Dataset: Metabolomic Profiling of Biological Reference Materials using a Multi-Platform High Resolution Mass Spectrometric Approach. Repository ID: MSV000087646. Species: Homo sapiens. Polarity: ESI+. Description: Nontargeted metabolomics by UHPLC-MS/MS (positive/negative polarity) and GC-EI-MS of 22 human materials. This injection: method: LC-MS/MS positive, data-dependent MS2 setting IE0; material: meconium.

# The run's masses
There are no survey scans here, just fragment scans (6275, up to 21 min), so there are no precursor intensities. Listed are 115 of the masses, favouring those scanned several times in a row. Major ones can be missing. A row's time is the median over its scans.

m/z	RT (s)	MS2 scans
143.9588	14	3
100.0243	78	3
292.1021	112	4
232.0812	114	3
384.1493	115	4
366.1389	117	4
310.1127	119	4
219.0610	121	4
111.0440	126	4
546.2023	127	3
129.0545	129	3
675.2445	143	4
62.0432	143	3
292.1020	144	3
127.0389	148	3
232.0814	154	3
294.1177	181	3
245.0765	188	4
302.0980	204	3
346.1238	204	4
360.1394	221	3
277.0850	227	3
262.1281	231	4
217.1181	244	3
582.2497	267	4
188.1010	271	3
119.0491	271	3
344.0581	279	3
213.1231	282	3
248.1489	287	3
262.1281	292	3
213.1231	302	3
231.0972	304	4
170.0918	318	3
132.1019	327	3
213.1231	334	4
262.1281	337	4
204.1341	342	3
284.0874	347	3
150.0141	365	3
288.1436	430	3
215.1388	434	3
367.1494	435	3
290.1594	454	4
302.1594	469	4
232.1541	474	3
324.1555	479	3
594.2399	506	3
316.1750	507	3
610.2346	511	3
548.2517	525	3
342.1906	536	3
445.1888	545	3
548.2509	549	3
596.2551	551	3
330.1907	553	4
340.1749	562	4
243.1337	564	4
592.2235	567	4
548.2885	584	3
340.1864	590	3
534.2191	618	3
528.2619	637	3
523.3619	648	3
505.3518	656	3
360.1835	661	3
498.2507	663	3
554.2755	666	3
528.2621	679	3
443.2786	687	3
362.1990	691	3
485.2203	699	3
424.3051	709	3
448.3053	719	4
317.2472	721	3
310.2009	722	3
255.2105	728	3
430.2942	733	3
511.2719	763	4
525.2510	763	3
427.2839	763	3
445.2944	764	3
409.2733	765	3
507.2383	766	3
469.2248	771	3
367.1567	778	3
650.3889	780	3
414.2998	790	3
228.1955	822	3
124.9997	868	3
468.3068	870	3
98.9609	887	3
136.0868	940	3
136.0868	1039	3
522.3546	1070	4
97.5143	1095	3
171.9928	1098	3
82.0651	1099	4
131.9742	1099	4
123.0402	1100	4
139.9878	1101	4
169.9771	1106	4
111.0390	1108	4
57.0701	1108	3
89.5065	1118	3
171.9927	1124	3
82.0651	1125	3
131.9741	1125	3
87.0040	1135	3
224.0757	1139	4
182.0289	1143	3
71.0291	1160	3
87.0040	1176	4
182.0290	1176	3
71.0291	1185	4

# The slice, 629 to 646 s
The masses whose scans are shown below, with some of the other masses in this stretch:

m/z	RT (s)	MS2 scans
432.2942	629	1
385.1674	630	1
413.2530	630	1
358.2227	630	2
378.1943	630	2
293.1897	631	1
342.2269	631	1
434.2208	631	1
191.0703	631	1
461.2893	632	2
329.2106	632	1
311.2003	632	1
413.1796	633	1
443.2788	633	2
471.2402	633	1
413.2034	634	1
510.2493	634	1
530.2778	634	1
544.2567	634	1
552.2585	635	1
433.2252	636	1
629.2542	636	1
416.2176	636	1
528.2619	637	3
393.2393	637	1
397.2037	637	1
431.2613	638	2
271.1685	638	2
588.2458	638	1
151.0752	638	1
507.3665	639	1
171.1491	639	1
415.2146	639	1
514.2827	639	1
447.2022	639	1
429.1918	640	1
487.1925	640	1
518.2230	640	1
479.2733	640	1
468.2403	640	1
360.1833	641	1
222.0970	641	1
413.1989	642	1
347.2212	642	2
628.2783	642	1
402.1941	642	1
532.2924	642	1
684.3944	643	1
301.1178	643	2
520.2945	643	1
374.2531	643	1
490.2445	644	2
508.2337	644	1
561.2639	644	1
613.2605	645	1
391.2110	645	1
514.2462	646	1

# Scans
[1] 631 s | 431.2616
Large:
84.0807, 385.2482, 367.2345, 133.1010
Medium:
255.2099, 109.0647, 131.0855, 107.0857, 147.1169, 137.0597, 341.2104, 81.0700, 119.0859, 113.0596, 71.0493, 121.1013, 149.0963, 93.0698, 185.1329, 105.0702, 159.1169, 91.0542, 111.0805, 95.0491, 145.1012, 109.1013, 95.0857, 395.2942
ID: Small ions: 133.1010 C10H13+, 131.0855 C10H11+, 109.0647 C7H9O+, 107.0857 C8H11+, 84.0807 C5H10N+. Often a marker: 84.0807 (lysine or pipecolate immonium); isomers are possible. No confident formula. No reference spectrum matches.

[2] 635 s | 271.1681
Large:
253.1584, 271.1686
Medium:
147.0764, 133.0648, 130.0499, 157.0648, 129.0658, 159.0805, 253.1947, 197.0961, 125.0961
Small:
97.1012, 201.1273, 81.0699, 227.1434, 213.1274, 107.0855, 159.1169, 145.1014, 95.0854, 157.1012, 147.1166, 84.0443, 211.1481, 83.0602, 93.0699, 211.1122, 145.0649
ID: Mass differences fit H2O to 253.1584. Tentative composition C18H23O2+. (p = 0.80)

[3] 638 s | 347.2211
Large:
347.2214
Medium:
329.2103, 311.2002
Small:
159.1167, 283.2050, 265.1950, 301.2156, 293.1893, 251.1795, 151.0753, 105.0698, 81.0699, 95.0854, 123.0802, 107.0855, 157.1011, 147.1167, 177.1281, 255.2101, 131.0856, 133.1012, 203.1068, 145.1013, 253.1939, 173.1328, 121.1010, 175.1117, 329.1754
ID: Ion formula C21H31O4+; adduct and structure open. (p = 1.00) Class: Steroids and steroid derivatives.

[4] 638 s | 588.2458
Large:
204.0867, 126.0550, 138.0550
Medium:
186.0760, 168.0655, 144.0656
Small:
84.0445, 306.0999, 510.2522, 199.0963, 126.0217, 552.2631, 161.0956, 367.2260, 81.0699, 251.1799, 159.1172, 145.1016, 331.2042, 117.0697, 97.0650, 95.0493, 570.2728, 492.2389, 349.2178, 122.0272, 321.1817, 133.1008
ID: Small ions: 168.0655 C8H10NO3+, 144.0656 C6H10NO3+, 138.0550 C7H8NO2+, 126.0550 C6H8NO2+, 84.0445 C4H6NO+. Ranked ion formulas (unconfirmed): C27H42NO11S+, score 0.52. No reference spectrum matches.

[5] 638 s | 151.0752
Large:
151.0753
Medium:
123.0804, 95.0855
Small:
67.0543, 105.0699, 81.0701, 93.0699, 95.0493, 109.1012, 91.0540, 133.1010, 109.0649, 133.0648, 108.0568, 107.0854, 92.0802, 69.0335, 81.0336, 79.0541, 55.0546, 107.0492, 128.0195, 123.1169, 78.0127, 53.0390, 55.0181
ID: Ion formula C9H11O2+; adduct and structure open. (p = 1.00)

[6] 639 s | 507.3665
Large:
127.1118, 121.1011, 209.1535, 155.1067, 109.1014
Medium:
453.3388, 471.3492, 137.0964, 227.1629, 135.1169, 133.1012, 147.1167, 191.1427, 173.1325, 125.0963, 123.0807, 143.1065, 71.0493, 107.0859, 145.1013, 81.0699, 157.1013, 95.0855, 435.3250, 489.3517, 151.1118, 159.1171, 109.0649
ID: Ion C30H51O6+, likely [M+H]+ of C30H50O6; structure open. (p = 0.79) Class: Prenol lipids.

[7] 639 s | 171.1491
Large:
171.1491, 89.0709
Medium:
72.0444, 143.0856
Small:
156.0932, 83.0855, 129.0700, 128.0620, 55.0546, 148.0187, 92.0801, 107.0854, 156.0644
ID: Ion C9H19N2O+, likely [M+H]+ of C9H18N2O; structure open. (p = 0.95).
Candidates for C9H18N2O [M+H]+, with the chance of each: 3-Cyclohexyl-1,1-dimethylurea, CN(C)C(=O)NC1CCCCC1, p=0.31 | something else, p=0.69

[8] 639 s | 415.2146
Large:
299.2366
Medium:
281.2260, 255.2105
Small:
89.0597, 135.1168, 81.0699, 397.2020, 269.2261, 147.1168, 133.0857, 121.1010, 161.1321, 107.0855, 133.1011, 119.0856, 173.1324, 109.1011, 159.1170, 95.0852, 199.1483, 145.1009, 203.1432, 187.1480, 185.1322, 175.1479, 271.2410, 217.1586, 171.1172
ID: Tentative composition C21H35O6S+. Another ion of the same compound would help confirm this. Much of the strong signal is not assigned to this ion.

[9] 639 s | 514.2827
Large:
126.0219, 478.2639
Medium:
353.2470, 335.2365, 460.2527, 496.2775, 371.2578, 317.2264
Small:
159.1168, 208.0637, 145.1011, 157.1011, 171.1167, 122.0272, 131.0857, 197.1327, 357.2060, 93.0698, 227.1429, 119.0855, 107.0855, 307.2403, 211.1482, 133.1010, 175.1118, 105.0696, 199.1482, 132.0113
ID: Ion C26H44NO7S+, likely [M+H]+ of C26H43NO7S; structure open. (p = 0.92). Class: Steroids and steroid derivatives.
Candidates for C26H43NO7S [M+H]+, with the chance of each: 7-oxo-taurodeoxycholate, CC(CCC(=O)NCCS(=O)(=O)O)C1CCC2C3C(=O)CC4CC(O)CCC4(C)C3CC(O)C12C, p=0.07 | CC(CCC(=O)NCCS(=O)(=O)O)C1CCC2C3C(=O)C(O)C4CC(O)CCC4(C)C3CCC12C (in silico), p=0.06 | something else, p=0.87

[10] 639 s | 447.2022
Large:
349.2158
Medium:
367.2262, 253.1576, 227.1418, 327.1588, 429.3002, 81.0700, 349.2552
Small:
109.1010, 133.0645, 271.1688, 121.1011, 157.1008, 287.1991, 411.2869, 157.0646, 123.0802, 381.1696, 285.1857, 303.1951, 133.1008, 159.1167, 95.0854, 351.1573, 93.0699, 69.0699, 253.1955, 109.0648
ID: Small ions: 157.1008 C12H13+, 123.0802 C8H11O+, 121.1011 C9H13+, 109.1010 C8H13+, 81.0700 C6H9+. No confident formula. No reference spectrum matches.

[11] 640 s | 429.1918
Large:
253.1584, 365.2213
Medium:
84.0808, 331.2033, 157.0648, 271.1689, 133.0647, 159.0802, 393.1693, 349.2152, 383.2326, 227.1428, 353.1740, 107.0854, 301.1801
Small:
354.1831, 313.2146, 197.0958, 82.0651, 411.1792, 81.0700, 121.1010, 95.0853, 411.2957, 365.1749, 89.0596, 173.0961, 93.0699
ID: Small ions: 121.1010 C9H13+, 107.0854 C8H11+, 84.0808 C5H10N+, 82.0651 C5H8N+, 81.0700 C6H9+. Often a marker: 84.0808 (lysine or pipecolate immonium); isomers are possible. No confident formula. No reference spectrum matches.

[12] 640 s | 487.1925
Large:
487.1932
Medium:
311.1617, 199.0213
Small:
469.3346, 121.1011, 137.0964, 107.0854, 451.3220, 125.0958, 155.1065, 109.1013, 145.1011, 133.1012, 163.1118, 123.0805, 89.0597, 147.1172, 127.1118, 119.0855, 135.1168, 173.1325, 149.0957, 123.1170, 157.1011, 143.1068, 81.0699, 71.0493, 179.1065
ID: Ion C24H32NaO9+, likely [M+Na]+ of C24H32O9; structure open. (p = 0.97).
Candidates for C24H32O9 [M+Na]+, with the chance of each: 16-Glucuronide-estriol, CC12CCC3c4ccc(O)cc4CCC3C1CC(OC1OC(C(=O)O)C(O)C(O)C1O)C2O, p=0.09 | estriol 3-glucuronide, CC12CCC3c4ccc(OC5OC(C(=O)O)C(O)C(O)C5O)cc4CCC3C1CC(O)C2O, p=0.09 | 16alpha,17alpha-estriol 17-O-(beta-glucuronate), CC12CCC3c4ccc(O)cc4CCC3C1CC(O)C2OC1OC(C(=O)O)C(O)C(O)C1O, p=0.08 | something else, p=0.74

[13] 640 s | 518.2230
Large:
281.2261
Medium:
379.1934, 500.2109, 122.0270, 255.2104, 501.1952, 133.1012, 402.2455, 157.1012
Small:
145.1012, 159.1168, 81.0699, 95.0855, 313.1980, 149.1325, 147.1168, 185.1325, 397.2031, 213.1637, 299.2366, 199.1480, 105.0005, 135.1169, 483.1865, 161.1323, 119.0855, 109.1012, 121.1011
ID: Small ions: 159.1168 C12H15+, 157.1012 C12H13+, 145.1012 C11H13+, 133.1012 C10H13+, 81.0699 C6H9+. Ranked ion formulas (unconfirmed): C26H37N3O4PS+, score 0.10. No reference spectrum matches.

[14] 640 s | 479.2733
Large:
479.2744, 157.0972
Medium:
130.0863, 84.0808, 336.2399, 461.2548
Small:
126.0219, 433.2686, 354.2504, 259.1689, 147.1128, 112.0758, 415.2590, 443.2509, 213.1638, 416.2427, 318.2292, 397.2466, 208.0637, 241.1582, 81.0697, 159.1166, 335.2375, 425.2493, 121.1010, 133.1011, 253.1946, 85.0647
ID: Mass differences fit CH2O2 to 433.2686, CH2O2 + H2O to 415.2590. Small ions: 157.0972 C7H13N2O2+, 147.1128 C6H15N2O2+, 130.0863 C6H12NO2+, 112.0758 C6H10NO+, 84.0808 C5H10N+. Often a marker: 84.0808 (lysine or pipecolate immonium); isomers are possible. Ranked ion formulas (unconfirmed): C25H39N2O7+, score 0.26. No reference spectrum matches.

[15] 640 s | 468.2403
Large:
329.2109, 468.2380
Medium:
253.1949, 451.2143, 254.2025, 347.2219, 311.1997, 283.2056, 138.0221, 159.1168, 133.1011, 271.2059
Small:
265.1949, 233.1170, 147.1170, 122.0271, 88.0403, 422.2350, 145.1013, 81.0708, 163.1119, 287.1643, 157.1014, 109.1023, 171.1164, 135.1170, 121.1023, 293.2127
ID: Mass differences fit NH3 to 451.2143. Small ions: 159.1168 C12H15+, 147.1170 C11H15+, 145.1013 C11H13+, 133.1011 C10H13+. Ranked ion formulas (unconfirmed): C24H38NO6S+, score 0.86. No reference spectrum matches.

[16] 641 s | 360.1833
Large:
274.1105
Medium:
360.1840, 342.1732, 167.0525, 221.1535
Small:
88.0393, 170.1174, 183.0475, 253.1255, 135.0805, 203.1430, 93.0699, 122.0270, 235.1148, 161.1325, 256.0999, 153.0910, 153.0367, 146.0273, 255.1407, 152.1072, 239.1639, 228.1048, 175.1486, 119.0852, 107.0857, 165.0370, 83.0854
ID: Ion C17H30NO5S+, likely [M+H]+ of C17H29NO5S; structure open. (p = 0.93)

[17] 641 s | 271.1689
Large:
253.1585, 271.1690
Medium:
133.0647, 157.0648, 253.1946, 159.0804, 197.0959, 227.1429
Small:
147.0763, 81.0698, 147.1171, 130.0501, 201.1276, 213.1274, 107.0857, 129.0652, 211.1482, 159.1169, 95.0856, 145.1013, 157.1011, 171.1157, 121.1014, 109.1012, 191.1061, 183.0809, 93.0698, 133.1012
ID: Ion formula C18H23O2+; adduct and structure open. (p = 1.00)

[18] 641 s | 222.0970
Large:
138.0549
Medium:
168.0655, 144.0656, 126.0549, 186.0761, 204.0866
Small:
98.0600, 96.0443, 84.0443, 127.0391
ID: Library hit: N-acetylglucosamine; C8H15NO6; [M+H]+; CC(=O)NC1C(O)OC(CO)C(O)C1O. The isomer N-Acetyl-D-Mannosamine (CC(O)=NC(C=O)C(O)C(O)C(O)CO) fits about as well. Compound class: Organic oxygen compounds / Organooxygen compounds.

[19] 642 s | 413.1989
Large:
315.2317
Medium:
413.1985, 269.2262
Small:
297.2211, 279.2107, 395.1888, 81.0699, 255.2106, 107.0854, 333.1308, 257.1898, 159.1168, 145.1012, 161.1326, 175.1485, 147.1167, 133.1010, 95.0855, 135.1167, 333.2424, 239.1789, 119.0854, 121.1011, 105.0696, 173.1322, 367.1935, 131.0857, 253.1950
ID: Tentative composition C21H33O6S+. (p = 0.55)

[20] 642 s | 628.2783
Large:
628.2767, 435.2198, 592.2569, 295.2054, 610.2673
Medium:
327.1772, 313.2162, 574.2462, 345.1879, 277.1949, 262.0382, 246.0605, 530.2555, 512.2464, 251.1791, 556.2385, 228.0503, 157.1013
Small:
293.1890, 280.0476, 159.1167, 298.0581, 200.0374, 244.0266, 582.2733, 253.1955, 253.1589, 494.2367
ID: Mass differences fit H2O to 610.2673, 2 H2O to 592.2569, 3 H2O to 574.2462. Tentative composition C30H46NO11S+. (p = 0.76)

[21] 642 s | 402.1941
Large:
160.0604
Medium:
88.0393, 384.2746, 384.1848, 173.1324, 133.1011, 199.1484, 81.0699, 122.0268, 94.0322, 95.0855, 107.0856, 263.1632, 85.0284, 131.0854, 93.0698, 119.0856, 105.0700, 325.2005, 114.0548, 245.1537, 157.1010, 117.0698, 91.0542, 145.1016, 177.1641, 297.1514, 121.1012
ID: Mass differences fit H2O to 384.1848. Ion C19H32NO6S+, likely [M+H]+ of C19H31NO6S; structure open. (p = 0.84)

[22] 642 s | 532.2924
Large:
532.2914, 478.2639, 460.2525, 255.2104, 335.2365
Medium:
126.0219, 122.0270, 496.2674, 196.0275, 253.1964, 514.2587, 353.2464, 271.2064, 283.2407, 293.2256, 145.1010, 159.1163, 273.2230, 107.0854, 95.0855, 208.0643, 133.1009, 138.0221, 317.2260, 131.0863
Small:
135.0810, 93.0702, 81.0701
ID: Ion C26H46NO8S+, likely [M+H]+ of C26H45NO8S; structure open. (p = 0.83). Class: Steroids and steroid derivatives. This scan alone may not settle the call.
Candidates for C26H45NO8S [M+H]+, with the chance of each: CC(CCC(=O)NCCS(=O)(=O)O)C1CCC2C3C(O)CC4C(O)C(O)CCC4(C)C3CC(O)C12C, p=0.07 | CC(CCC(=O)NCCS(=O)(=O)O)C1CCC2(O)C3C(O)CC4CC(O)CC(O)C4(C)C3CCC12C, p=0.04 | CC(CC(O)C(=O)NCCS(=O)(=O)O)C1CC(O)C2C3C(O)CC4CC(O)CCC4(C)C3CCC12C, p=0.04 | something else, p=0.85

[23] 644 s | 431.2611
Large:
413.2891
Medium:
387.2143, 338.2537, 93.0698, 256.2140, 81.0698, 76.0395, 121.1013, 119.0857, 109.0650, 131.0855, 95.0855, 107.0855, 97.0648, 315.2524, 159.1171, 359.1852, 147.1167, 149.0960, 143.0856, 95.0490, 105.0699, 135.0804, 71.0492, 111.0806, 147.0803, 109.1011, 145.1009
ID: Small ions: 121.1013 C9H13+, 119.0857 C9H11+, 93.0698 C7H9+, 81.0698 C6H9+, 76.0395 C2H6NO2+. No confident formula. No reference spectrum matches.

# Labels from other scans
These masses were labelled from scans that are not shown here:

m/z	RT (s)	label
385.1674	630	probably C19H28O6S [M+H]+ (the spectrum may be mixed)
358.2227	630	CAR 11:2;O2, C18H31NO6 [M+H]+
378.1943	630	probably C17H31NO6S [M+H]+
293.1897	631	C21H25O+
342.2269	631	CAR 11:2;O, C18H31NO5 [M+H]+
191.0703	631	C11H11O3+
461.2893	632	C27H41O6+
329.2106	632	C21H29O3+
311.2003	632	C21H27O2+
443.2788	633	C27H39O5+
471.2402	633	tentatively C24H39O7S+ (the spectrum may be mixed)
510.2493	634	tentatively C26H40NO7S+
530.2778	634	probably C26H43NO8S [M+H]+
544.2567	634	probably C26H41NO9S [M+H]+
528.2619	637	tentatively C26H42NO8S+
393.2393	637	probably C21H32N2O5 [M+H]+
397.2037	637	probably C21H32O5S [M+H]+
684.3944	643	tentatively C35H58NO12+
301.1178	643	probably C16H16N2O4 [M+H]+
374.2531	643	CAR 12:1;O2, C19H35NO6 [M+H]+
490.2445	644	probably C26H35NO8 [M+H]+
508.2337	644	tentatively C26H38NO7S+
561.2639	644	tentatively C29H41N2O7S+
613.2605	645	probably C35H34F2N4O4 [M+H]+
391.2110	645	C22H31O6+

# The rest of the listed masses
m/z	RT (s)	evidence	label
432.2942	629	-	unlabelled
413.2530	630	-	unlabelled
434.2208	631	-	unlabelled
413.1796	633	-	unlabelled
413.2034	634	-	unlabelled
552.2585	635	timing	probably [M+Na]+ of the molecule that gives 530.2778 (C26H43NO8S)
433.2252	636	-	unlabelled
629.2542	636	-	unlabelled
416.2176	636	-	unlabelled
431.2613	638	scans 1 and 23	unlabelled
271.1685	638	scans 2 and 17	tentatively C18H23O2+
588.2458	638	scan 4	unlabelled
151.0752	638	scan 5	C9H11O2+
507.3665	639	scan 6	probably C30H50O6 [M+H]+
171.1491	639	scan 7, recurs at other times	probably C9H18N2O [M+H]+ (perhaps background, or a peak's tail)
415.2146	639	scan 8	tentatively C21H35O6S+ (the spectrum may be mixed)
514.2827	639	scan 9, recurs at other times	probably C26H43NO7S [M+H]+ (perhaps background, or a peak's tail)
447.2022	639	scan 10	unlabelled
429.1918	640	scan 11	unlabelled
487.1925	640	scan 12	probably C24H32O9 [M+Na]+
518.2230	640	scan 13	unlabelled
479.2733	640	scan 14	unlabelled
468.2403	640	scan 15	unlabelled
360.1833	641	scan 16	probably C17H29NO5S [M+H]+
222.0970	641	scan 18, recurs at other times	putatively N-acetylglucosamine or an isomer, C8H15NO6 [M+H]+ (perhaps background, or a peak's tail)
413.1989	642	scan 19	tentatively C21H33O6S+
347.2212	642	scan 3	C21H31O4+
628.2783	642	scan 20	tentatively C30H46NO11S+
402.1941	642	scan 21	probably C19H31NO6S [M+H]+
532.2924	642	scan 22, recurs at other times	probably C26H45NO8S [M+H]+ (perhaps background, or a peak's tail)
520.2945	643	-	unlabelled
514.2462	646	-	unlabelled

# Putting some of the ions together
- At 634 s, 2 masses probably come from one molecule, C26H43NO8S: 530.2778 [M+H]+ and 552.2585 [M+Na]+.